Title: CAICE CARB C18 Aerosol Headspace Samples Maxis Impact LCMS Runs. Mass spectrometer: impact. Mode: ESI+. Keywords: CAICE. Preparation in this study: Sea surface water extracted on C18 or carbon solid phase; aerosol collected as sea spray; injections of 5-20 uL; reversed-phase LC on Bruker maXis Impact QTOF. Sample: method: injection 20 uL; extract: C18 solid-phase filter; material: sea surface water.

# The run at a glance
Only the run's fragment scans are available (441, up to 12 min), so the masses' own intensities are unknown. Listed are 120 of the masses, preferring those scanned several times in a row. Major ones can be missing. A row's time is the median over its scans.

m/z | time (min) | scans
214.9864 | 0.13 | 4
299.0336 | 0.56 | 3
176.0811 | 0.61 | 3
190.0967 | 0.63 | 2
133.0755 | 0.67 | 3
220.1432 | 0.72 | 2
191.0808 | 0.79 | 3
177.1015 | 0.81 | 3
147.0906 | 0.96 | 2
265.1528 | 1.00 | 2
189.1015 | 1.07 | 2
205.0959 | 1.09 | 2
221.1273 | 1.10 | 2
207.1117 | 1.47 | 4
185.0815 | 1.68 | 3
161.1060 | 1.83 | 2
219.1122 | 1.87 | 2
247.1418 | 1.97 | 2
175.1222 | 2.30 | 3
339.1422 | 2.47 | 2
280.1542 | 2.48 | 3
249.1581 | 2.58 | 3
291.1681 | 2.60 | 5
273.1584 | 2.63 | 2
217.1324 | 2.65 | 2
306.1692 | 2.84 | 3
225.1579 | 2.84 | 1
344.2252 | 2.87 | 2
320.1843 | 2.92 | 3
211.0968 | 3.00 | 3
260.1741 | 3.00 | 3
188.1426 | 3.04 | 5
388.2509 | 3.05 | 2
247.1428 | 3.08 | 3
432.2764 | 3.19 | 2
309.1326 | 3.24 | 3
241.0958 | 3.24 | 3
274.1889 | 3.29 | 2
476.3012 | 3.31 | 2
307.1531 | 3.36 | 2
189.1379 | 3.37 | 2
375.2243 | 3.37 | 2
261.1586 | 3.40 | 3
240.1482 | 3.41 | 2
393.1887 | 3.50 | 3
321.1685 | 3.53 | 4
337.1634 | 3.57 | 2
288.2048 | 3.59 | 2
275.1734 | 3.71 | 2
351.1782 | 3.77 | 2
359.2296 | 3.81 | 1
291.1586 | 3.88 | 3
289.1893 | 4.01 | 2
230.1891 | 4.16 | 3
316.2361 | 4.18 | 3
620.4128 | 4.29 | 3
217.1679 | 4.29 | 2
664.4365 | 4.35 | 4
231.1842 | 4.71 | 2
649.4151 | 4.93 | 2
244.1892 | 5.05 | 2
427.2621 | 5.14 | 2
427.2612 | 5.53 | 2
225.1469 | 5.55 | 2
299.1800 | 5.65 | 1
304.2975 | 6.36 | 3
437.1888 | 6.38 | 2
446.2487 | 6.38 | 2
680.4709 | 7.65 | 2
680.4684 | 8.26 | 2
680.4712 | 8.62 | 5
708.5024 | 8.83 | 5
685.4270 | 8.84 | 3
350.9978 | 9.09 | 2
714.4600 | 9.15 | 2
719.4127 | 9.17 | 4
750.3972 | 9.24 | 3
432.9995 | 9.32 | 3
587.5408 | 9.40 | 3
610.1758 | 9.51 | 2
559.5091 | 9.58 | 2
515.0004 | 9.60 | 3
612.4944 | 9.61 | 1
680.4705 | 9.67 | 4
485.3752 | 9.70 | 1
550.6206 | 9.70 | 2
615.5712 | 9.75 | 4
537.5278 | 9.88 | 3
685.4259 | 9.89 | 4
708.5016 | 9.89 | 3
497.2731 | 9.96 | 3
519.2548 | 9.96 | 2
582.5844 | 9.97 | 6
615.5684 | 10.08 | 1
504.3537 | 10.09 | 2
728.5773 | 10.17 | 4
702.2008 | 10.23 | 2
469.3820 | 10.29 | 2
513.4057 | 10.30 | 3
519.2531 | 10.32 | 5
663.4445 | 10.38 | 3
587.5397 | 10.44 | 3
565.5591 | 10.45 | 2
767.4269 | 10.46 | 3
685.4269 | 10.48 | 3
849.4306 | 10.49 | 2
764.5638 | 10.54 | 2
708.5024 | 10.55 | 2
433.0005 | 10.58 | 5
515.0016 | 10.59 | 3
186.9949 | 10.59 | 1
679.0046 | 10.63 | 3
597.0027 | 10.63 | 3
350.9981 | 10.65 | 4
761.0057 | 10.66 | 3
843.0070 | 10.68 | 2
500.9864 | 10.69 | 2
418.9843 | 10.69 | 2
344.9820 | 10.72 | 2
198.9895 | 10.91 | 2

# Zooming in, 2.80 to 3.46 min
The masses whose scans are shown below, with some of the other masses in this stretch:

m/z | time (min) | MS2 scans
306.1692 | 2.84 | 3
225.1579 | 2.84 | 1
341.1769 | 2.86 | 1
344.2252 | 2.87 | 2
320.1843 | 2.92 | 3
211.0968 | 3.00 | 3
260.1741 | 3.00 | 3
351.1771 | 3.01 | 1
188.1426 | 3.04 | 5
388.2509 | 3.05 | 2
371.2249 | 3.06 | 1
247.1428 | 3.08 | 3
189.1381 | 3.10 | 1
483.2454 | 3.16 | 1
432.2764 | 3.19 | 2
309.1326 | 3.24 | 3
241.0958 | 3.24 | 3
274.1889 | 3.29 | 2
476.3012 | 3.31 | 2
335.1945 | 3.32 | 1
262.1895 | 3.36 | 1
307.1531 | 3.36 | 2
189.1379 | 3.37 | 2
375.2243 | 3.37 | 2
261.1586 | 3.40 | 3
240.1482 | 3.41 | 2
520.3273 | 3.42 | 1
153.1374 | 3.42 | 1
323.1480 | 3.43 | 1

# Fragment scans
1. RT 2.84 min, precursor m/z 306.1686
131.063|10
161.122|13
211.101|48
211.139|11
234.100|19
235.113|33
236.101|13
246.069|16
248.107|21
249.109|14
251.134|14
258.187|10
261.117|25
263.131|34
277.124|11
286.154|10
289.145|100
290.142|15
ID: C18H20N5+; most likely C18H19N5 as [M+H]+. No structure assigned. This scan alone may not settle the call. Confidence 0.88.
Peaks: 234.100: C15H12N3+ (loss of C3H8N2); 263.131: C16H15N4+ (loss of C2H5N); 289.145: C18H17N4+ (loss of NH3); 290.142: C17H16N5+ (loss of CH4)

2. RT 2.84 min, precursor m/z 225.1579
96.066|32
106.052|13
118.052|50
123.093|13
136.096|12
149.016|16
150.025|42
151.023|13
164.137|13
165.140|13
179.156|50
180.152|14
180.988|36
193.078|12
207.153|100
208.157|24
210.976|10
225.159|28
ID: Tentative composition C12H21N2O2+. Some main peaks are unassigned, so the spectrum may be mixed.

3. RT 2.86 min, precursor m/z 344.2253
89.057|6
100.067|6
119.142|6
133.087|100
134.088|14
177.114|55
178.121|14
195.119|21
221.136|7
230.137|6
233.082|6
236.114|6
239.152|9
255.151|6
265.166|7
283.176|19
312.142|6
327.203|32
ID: [M+NH4]+ of C14H30O8: heptaethylene glycol, OCCOCCOCCOCCOCCOCCOCCO. Confidence 0.92. Likely class: Organooxygen compounds.
Structure candidates for C14H30O8 [M+NH4]+, most likely first: heptaethylene glycol, OCCOCCOCCOCCOCCOCCOCCO: 92%; other: 8%
Peaks: 133.087: C6H13O3+; 177.114: C8H17O4+; 178.121: C11H16NO+; 230.137: C11H20NO4+; 265.166: C12H25O6+; 283.176: C12H27O7+ (loss of C2H7NO); 327.203: C14H31O8+ (loss of NH3)

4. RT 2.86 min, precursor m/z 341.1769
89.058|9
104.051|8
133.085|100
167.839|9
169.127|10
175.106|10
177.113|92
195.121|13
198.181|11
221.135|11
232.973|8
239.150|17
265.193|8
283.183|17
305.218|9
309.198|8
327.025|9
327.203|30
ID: Neutral losses: C6H10O4 to 195.121. Fragments with one fitting formula: 89.058 C4H9O2+.

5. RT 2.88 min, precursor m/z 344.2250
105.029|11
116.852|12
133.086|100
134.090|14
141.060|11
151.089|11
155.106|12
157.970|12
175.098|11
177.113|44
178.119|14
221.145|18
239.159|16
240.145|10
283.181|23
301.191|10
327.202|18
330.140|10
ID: Tentatively heptaethylene glycol, OCCOCCOCCOCCOCCOCCOCCO (C14H30O8, [M+NH4]+). Confidence 0.56.
Structure candidates for C14H30O8 [M+NH4]+, most likely first: heptaethylene glycol, OCCOCCOCCOCCOCCOCCOCCO: 56%; other: 44%
Peaks: 133.086: C6H13O3+; 155.106: C9H15O2+; 175.098: C8H15O4+; 177.113: C8H17O4+; 240.145: C9H22NO6+ (loss of C5H12O2); 327.202: C14H31O8+ (loss of NH3)

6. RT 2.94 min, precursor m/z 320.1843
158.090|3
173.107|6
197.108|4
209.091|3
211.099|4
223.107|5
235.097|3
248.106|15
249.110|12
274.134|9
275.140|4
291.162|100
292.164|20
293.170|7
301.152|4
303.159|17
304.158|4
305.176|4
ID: Neutral losses: NH3 to 303.159.

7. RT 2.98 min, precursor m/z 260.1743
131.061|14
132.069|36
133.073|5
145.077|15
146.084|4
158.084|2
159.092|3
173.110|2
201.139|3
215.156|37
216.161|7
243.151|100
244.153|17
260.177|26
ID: C15H22N3O+; most likely C15H21N3O as [M+H]+. No structure assigned. Confidence 0.99.
Structure candidates for C15H21N3O [M+H]+, most likely first: NC(=O)CCCCCCCc1nc2ccccc2[nH]1 (in silico): 18%; other: 82%
Peaks: 131.061: C8H7N2+ (loss of C7H15NO); 145.077: C9H9N2+ (loss of C6H13NO); 215.156: C14H19N2+ (loss of CH3NO); 243.151: C15H19N2O+ (loss of NH3); 260.177: precursor

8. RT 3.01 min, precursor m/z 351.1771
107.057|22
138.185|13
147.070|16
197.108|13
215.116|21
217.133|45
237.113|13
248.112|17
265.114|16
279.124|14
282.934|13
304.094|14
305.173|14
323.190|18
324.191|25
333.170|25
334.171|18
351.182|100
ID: Neutral losses: H2O to 333.170, CH2O2 to 305.173.

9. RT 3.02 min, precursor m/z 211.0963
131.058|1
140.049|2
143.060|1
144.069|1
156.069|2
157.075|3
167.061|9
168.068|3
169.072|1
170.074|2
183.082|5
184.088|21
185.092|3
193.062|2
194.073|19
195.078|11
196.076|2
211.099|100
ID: Tentatively 2,3-Phenazinediamine, Nc1cc2nc3ccccc3nc2cc1N or a related isomer (C12H10N4, [M+H]+). Confidence 0.56.
Structure candidates for C12H10N4 [M+H]+, most likely first: 2,3-Phenazinediamine, Nc1cc2nc3ccccc3nc2cc1N: 47%; phenazine-2,8-diamine, Nc1ccc2nc3ccc(N)cc3nc2c1: 5%; phenazine-2,7-diamine, Nc1ccc2nc3cc(N)ccc3nc2c1: 5%; phenazine-1,3-diamine, Nc1cc(N)c2nc3ccccc3nc2c1: 3%; other: 40%
Peaks: 140.049: C10H6N+ (loss of C2H5N3); 143.060: C9H7N2+ (loss of C3H4N2); 157.075: C10H9N2+ (loss of C2H2N2); 167.061: C11H7N2+ (loss of CH4N2); 184.088: C11H10N3+ (loss of HCN); 194.073: C12H8N3+ (loss of NH3); 211.099: precursor

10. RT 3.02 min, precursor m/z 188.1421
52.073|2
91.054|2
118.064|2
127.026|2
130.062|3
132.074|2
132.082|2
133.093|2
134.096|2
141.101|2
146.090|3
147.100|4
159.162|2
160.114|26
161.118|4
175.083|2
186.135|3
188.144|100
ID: Tentative composition C13H18N+. Confidence 0.65.
Peaks: 91.054: C7H7+ (loss of C6H11N); 118.064: C8H8N+ (loss of C5H10); 132.082: C9H10N+ (loss of C4H8); 134.096: C9H12N+ (loss of C4H6); 160.114: C11H14N+ (loss of C2H4); 188.144: precursor

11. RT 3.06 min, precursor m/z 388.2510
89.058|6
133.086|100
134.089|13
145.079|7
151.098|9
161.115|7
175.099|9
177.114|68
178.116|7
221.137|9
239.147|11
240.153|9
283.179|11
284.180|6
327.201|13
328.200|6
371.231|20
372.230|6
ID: [M+NH4]+ of C16H34O9, probably Octaethylene glycol, OCCOCCOCCOCCOCCOCCOCCOCCO. Confidence 0.85.
Structure candidates for C16H34O9 [M+NH4]+, most likely first: Octaethylene glycol, OCCOCCOCCOCCOCCOCCOCCOCCO: 85%; other: 15%
Peaks: 89.058: C4H9O2+; 133.086: C6H13O3+; 151.098: C6H15O4+; 177.114: C8H17O4+; 239.147: C10H23O6+ (loss of C6H15NO3); 327.201: C14H31O8+ (loss of C2H7NO); 328.200: C13H30NO8+ (loss of C3H8O); 371.231: C16H35O9+ (loss of NH3)

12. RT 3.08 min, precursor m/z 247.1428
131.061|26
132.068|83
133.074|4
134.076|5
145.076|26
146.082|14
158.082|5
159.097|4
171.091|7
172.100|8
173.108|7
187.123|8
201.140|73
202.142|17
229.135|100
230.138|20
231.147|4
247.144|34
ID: Composition C14H19N2O2+; not identified further. Confidence 1.00.
Peaks: 131.061: C8H7N2+ (loss of C6H12O2); 145.076: C9H9N2+ (loss of C5H10O2); 171.091: C11H11N2+ (loss of C3H8O2); 173.108: C11H13N2+ (loss of C3H6O2); 187.123: C12H15N2+ (loss of C2H4O2); 201.140: C13H17N2+ (loss of CH2O2); 229.135: C14H17N2O+ (loss of H2O); 247.144: precursor

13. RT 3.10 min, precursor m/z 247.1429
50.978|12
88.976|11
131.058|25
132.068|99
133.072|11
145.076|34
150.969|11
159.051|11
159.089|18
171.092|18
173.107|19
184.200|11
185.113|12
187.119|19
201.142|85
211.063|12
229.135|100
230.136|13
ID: Tentative composition C14H19N2O2+. This scan alone may not settle the call. Some main peaks are unassigned, so the spectrum may be mixed.

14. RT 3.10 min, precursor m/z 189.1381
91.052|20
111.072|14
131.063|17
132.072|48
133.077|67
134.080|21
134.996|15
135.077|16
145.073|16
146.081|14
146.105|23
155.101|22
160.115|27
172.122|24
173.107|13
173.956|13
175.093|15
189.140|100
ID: Composition C12H17N2+; not identified further. This scan alone may not settle the call.

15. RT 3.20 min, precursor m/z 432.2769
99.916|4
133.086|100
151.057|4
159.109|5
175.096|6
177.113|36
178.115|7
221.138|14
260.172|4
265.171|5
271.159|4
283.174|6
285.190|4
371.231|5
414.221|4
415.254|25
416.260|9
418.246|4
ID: [M+NH4]+ of C18H38O10, probably Nonaethylene glycol, OCCOCCOCCOCCOCCOCCOCCOCCOCCO. Confidence 0.87. Likely class: Organooxygen compounds.
Structure candidates for C18H38O10 [M+NH4]+, most likely first: Nonaethylene glycol, OCCOCCOCCOCCOCCOCCOCCOCCOCCO: 87%; other: 13%
Peaks: 133.086: C6H13O3+; 175.096: C8H15O4+; 177.113: C8H17O4+; 221.138: C10H21O5+; 283.174: C12H27O7+ (loss of C6H15NO3); 371.231: C16H35O9+ (loss of C2H7NO); 415.254: C18H39O10+ (loss of NH3)

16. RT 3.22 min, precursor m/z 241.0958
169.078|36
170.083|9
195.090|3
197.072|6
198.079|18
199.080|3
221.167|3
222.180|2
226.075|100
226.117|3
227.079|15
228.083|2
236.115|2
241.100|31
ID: C14H13N2O2+; most likely C14H12N2O2 as [M+H]+. No structure assigned. Confidence 0.97.
Structure candidates for C14H12N2O2 [M+H]+, most likely first: 2-(1H-benzimidazol-2-yl)-6-methoxyphenol, COc1cccc(-c2nc3ccccc3[nH]2)c1O: 22%; 4-(1H-benzimidazol-2-yl)-2-methoxyphenol, COc1cc(-c2nc3ccccc3[nH]2)ccc1O: 12%; other: 66%
Peaks: 197.072: C12H9N2O+ (loss of C2H4O); 241.100: precursor

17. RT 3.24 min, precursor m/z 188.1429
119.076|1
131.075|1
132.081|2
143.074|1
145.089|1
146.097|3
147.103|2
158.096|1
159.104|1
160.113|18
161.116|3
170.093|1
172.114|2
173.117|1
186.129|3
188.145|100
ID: C13H18N+; most likely C13H17N as [M+H]+. No structure assigned. Confidence 0.98.
Structure candidates for C13H17N [M+H]+, most likely first: 9-methyl-2,3,5,6,7,8-hexahydro-1H-cyclopenta[b]quinoline, Cc1c2c(nc3c1CCC3)CCCC2: 13%; 1,2,3,4,5,6,7,8-octahydroacridine, c1c2c(nc3c1CCCC3)CCCC2: 13%; 7-methyl-1-azatricyclo[7.3.1.05,13]trideca-5,7,9(13)-triene, Cc1cc2c3c(c1)CCCN3CCC2: 5%; other: 69%
Peaks: 132.081: C9H10N+ (loss of C4H8); 146.097: C10H12N+ (loss of C3H6); 158.096: C11H12N+ (loss of C2H6); 160.113: C11H14N+ (loss of C2H4); 172.114: C12H14N+ (loss of CH4); 188.145: precursor

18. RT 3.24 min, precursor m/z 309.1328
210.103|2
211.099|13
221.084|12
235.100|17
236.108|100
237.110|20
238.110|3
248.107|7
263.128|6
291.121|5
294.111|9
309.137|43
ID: Reads as metal adduct ion. Confidence 0.65.

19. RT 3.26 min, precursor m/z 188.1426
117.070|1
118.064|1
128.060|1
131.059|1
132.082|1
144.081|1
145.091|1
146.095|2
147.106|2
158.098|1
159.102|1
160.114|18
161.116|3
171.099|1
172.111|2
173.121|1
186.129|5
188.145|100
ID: C13H18N+; most likely C13H17N as [M+H]+. No structure assigned.

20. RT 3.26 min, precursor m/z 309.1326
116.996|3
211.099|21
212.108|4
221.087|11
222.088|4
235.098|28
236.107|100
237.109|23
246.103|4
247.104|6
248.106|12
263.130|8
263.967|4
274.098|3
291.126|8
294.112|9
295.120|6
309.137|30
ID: Reads as metal adduct ion. Confidence 0.65.

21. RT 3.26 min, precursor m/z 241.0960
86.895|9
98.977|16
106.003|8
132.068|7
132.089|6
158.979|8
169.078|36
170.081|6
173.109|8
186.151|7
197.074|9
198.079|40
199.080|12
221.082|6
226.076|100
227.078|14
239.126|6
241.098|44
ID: C14H13N2O2+; most likely C14H12N2O2 as [M+H]+. No structure assigned. This scan alone may not settle the call. Confidence 0.77.
Peaks: 169.078: C11H9N2+ (loss of C3H4O2); 241.098: precursor

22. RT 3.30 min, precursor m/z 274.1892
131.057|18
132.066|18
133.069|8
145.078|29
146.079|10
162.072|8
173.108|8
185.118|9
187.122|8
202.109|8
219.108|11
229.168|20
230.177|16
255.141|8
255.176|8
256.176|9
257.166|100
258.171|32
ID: C16H24N3O+; most likely C16H23N3O as [M+H]+. No structure assigned. This scan alone may not settle the call. Confidence 0.75.
Peaks: 173.108: C11H13N2+ (loss of C5H11NO); 187.122: C12H15N2+ (loss of C4H9NO); 229.168: C15H21N2+ (loss of CH3NO); 257.166: C16H21N2O+ (loss of NH3)

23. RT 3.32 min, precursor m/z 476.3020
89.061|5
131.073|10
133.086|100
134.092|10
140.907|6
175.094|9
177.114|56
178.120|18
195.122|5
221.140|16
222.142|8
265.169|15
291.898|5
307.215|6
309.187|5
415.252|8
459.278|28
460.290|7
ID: [M+NH4]+ of C20H42O11, probably decaethylene glycol, OCCOCCOCCOCCOCCOCCOCCOCCOCCOCCO. Confidence 0.83. Likely class: Organooxygen compounds.
Structure candidates for C20H42O11 [M+NH4]+, most likely first: decaethylene glycol, OCCOCCOCCOCCOCCOCCOCCOCCOCCOCCO: 83%; other: 17%
Peaks: 89.061: C4H9O2+; 133.086: C6H13O3+; 177.114: C8H17O4+; 195.122: C8H19O5+; 221.140: C10H21O5+; 415.252: C18H39O10+ (loss of C2H7NO); 459.278: C20H43O11+ (loss of NH3)

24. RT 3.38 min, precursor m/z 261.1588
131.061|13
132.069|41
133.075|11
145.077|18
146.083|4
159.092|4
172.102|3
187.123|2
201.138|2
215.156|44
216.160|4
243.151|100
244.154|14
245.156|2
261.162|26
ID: C15H21N2O2+; most likely C15H20N2O2 as [M+H]+. No structure assigned. Confidence 1.00.
Structure candidates for C15H20N2O2 [M+H]+, most likely first: O=C(O)CCCCCCCc1nc2ccccc2[nH]1 (in silico): 21%; other: 79%
Peaks: 131.061: C8H7N2+ (loss of C7H14O2); 145.077: C9H9N2+ (loss of C6H12O2); 215.156: C14H19N2+ (loss of CH2O2); 243.151: C15H19N2O+ (loss of H2O); 261.162: precursor

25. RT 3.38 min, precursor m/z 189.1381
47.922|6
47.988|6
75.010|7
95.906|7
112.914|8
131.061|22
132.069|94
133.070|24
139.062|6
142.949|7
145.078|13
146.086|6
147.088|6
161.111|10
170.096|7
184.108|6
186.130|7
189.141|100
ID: Tentatively 2-pentyl-1H-benzimidazole, CCCCCc1nc2ccccc2[nH]1 (C12H16N2, [M+H]+). This scan alone may not settle the call. Confidence 0.58.
Structure candidates for C12H16N2 [M+H]+, most likely first: 2-pentyl-1H-benzimidazole, CCCCCc1nc2ccccc2[nH]1: 58%; 2-(3-methylbutyl)-1H-pyrrolo[2,3-b]pyridine, CC(C)CCc1cc2cccnc2[nH]1: 5%; other: 37%
Peaks: 131.061: C8H7N2+ (loss of C4H10); 145.078: C9H9N2+ (loss of C3H8); 189.141: precursor

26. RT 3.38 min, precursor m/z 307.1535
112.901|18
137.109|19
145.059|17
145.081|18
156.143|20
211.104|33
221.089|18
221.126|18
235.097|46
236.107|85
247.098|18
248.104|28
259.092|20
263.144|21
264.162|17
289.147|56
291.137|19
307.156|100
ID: Ranked ion formulas (unconfirmed): C18H19N4O+, score 0.32. Neutral losses: H2O to 289.147. Fragments with one fitting formula: 137.109 C8H13N2+.

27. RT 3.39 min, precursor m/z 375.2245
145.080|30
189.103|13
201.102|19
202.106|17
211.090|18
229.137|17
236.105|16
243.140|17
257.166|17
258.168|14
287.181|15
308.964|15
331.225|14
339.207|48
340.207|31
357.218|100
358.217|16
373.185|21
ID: Neutral losses: H2O to 357.218, 2 H2O to 339.207.

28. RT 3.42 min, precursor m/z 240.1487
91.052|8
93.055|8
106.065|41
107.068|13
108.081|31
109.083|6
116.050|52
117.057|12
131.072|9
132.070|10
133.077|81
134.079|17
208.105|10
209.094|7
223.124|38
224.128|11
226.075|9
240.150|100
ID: Tentative: Ditolylguanidine (C15H17N3, [M+H]+), Cc1ccccc1N=C(N)Nc1ccccc1C, or a close isomer.
Peaks: 91.052: C7H7+ (loss of C8H11N3); 106.065: C7H8N+ (loss of C8H10N2); 108.081: C7H10N+ (loss of C8H8N2); 116.050: C8H6N+ (loss of C7H12N2); 133.077: C8H9N2+ (loss of C7H9N); 223.124: C15H15N2+ (loss of NH3); 240.150: precursor

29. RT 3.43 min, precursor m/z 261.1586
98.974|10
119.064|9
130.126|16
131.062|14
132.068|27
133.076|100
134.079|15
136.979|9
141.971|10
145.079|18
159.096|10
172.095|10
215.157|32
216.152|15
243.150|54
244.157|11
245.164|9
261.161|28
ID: C15H21N2O2+; most likely C15H20N2O2 as [M+H]+. No structure assigned. Confidence 0.80.
Peaks: 131.062: C8H7N2+ (loss of C7H14O2); 133.076: C8H9N2+ (loss of C7H12O2); 243.150: C15H19N2O+ (loss of H2O); 261.161: precursor

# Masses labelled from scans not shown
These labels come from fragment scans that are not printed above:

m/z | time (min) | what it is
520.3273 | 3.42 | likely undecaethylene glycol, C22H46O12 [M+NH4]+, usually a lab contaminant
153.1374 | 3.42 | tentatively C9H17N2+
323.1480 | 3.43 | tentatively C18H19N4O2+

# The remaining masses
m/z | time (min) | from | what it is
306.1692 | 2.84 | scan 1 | probably C18H19N5 [M+H]+
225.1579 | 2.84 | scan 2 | tentatively C12H21N2O2+ (the spectrum may be mixed)
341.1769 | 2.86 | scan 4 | not assigned
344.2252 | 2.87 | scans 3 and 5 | heptaethylene glycol, C14H30O8 [M+NH4]+, usually a lab contaminant
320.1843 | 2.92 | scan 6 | not assigned
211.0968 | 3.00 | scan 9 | tentatively 2,3-Phenazinediamine or an isomer, C12H10N4 [M+H]+
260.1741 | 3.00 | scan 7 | probably C15H21N3O [M+H]+
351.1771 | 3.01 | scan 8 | not assigned
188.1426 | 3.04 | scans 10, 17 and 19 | probably C13H17N [M+H]+
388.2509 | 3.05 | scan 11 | likely Octaethylene glycol, C16H34O9 [M+NH4]+, usually a lab contaminant
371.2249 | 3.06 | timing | probably [M+H]+ of the molecule that gives 388.2509 (likely Octaethylene glycol), usually a lab contaminant
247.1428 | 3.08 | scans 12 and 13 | C14H19N2O2+
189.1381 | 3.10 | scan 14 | probably C12H17N2+
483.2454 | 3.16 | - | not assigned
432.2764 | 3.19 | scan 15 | likely Nonaethylene glycol, C18H38O10 [M+NH4]+, usually a lab contaminant
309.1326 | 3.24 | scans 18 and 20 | probably a metal adduct ion
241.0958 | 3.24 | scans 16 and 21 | probably C14H12N2O2 [M+H]+
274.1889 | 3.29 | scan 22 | probably C16H23N3O [M+H]+
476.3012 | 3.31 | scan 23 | likely decaethylene glycol, C20H42O11 [M+NH4]+, usually a lab contaminant
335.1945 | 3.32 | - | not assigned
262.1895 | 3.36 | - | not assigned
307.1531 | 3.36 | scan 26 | not assigned
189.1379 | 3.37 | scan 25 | tentatively 2-pentyl-1H-benzimidazole, C12H16N2 [M+H]+
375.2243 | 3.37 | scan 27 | not assigned
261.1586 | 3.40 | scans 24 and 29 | probably C15H20N2O2 [M+H]+
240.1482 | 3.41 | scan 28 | tentatively Ditolylguanidine or an isomer, C15H17N3 [M+H]+, usually a lab contaminant

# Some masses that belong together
- At 3.05 min, 2 masses probably come from one molecule, likely Octaethylene glycol (C16H34O9), usually a lab contaminant: 388.2509 [M+NH4]+ and 371.2249 [M+H]+.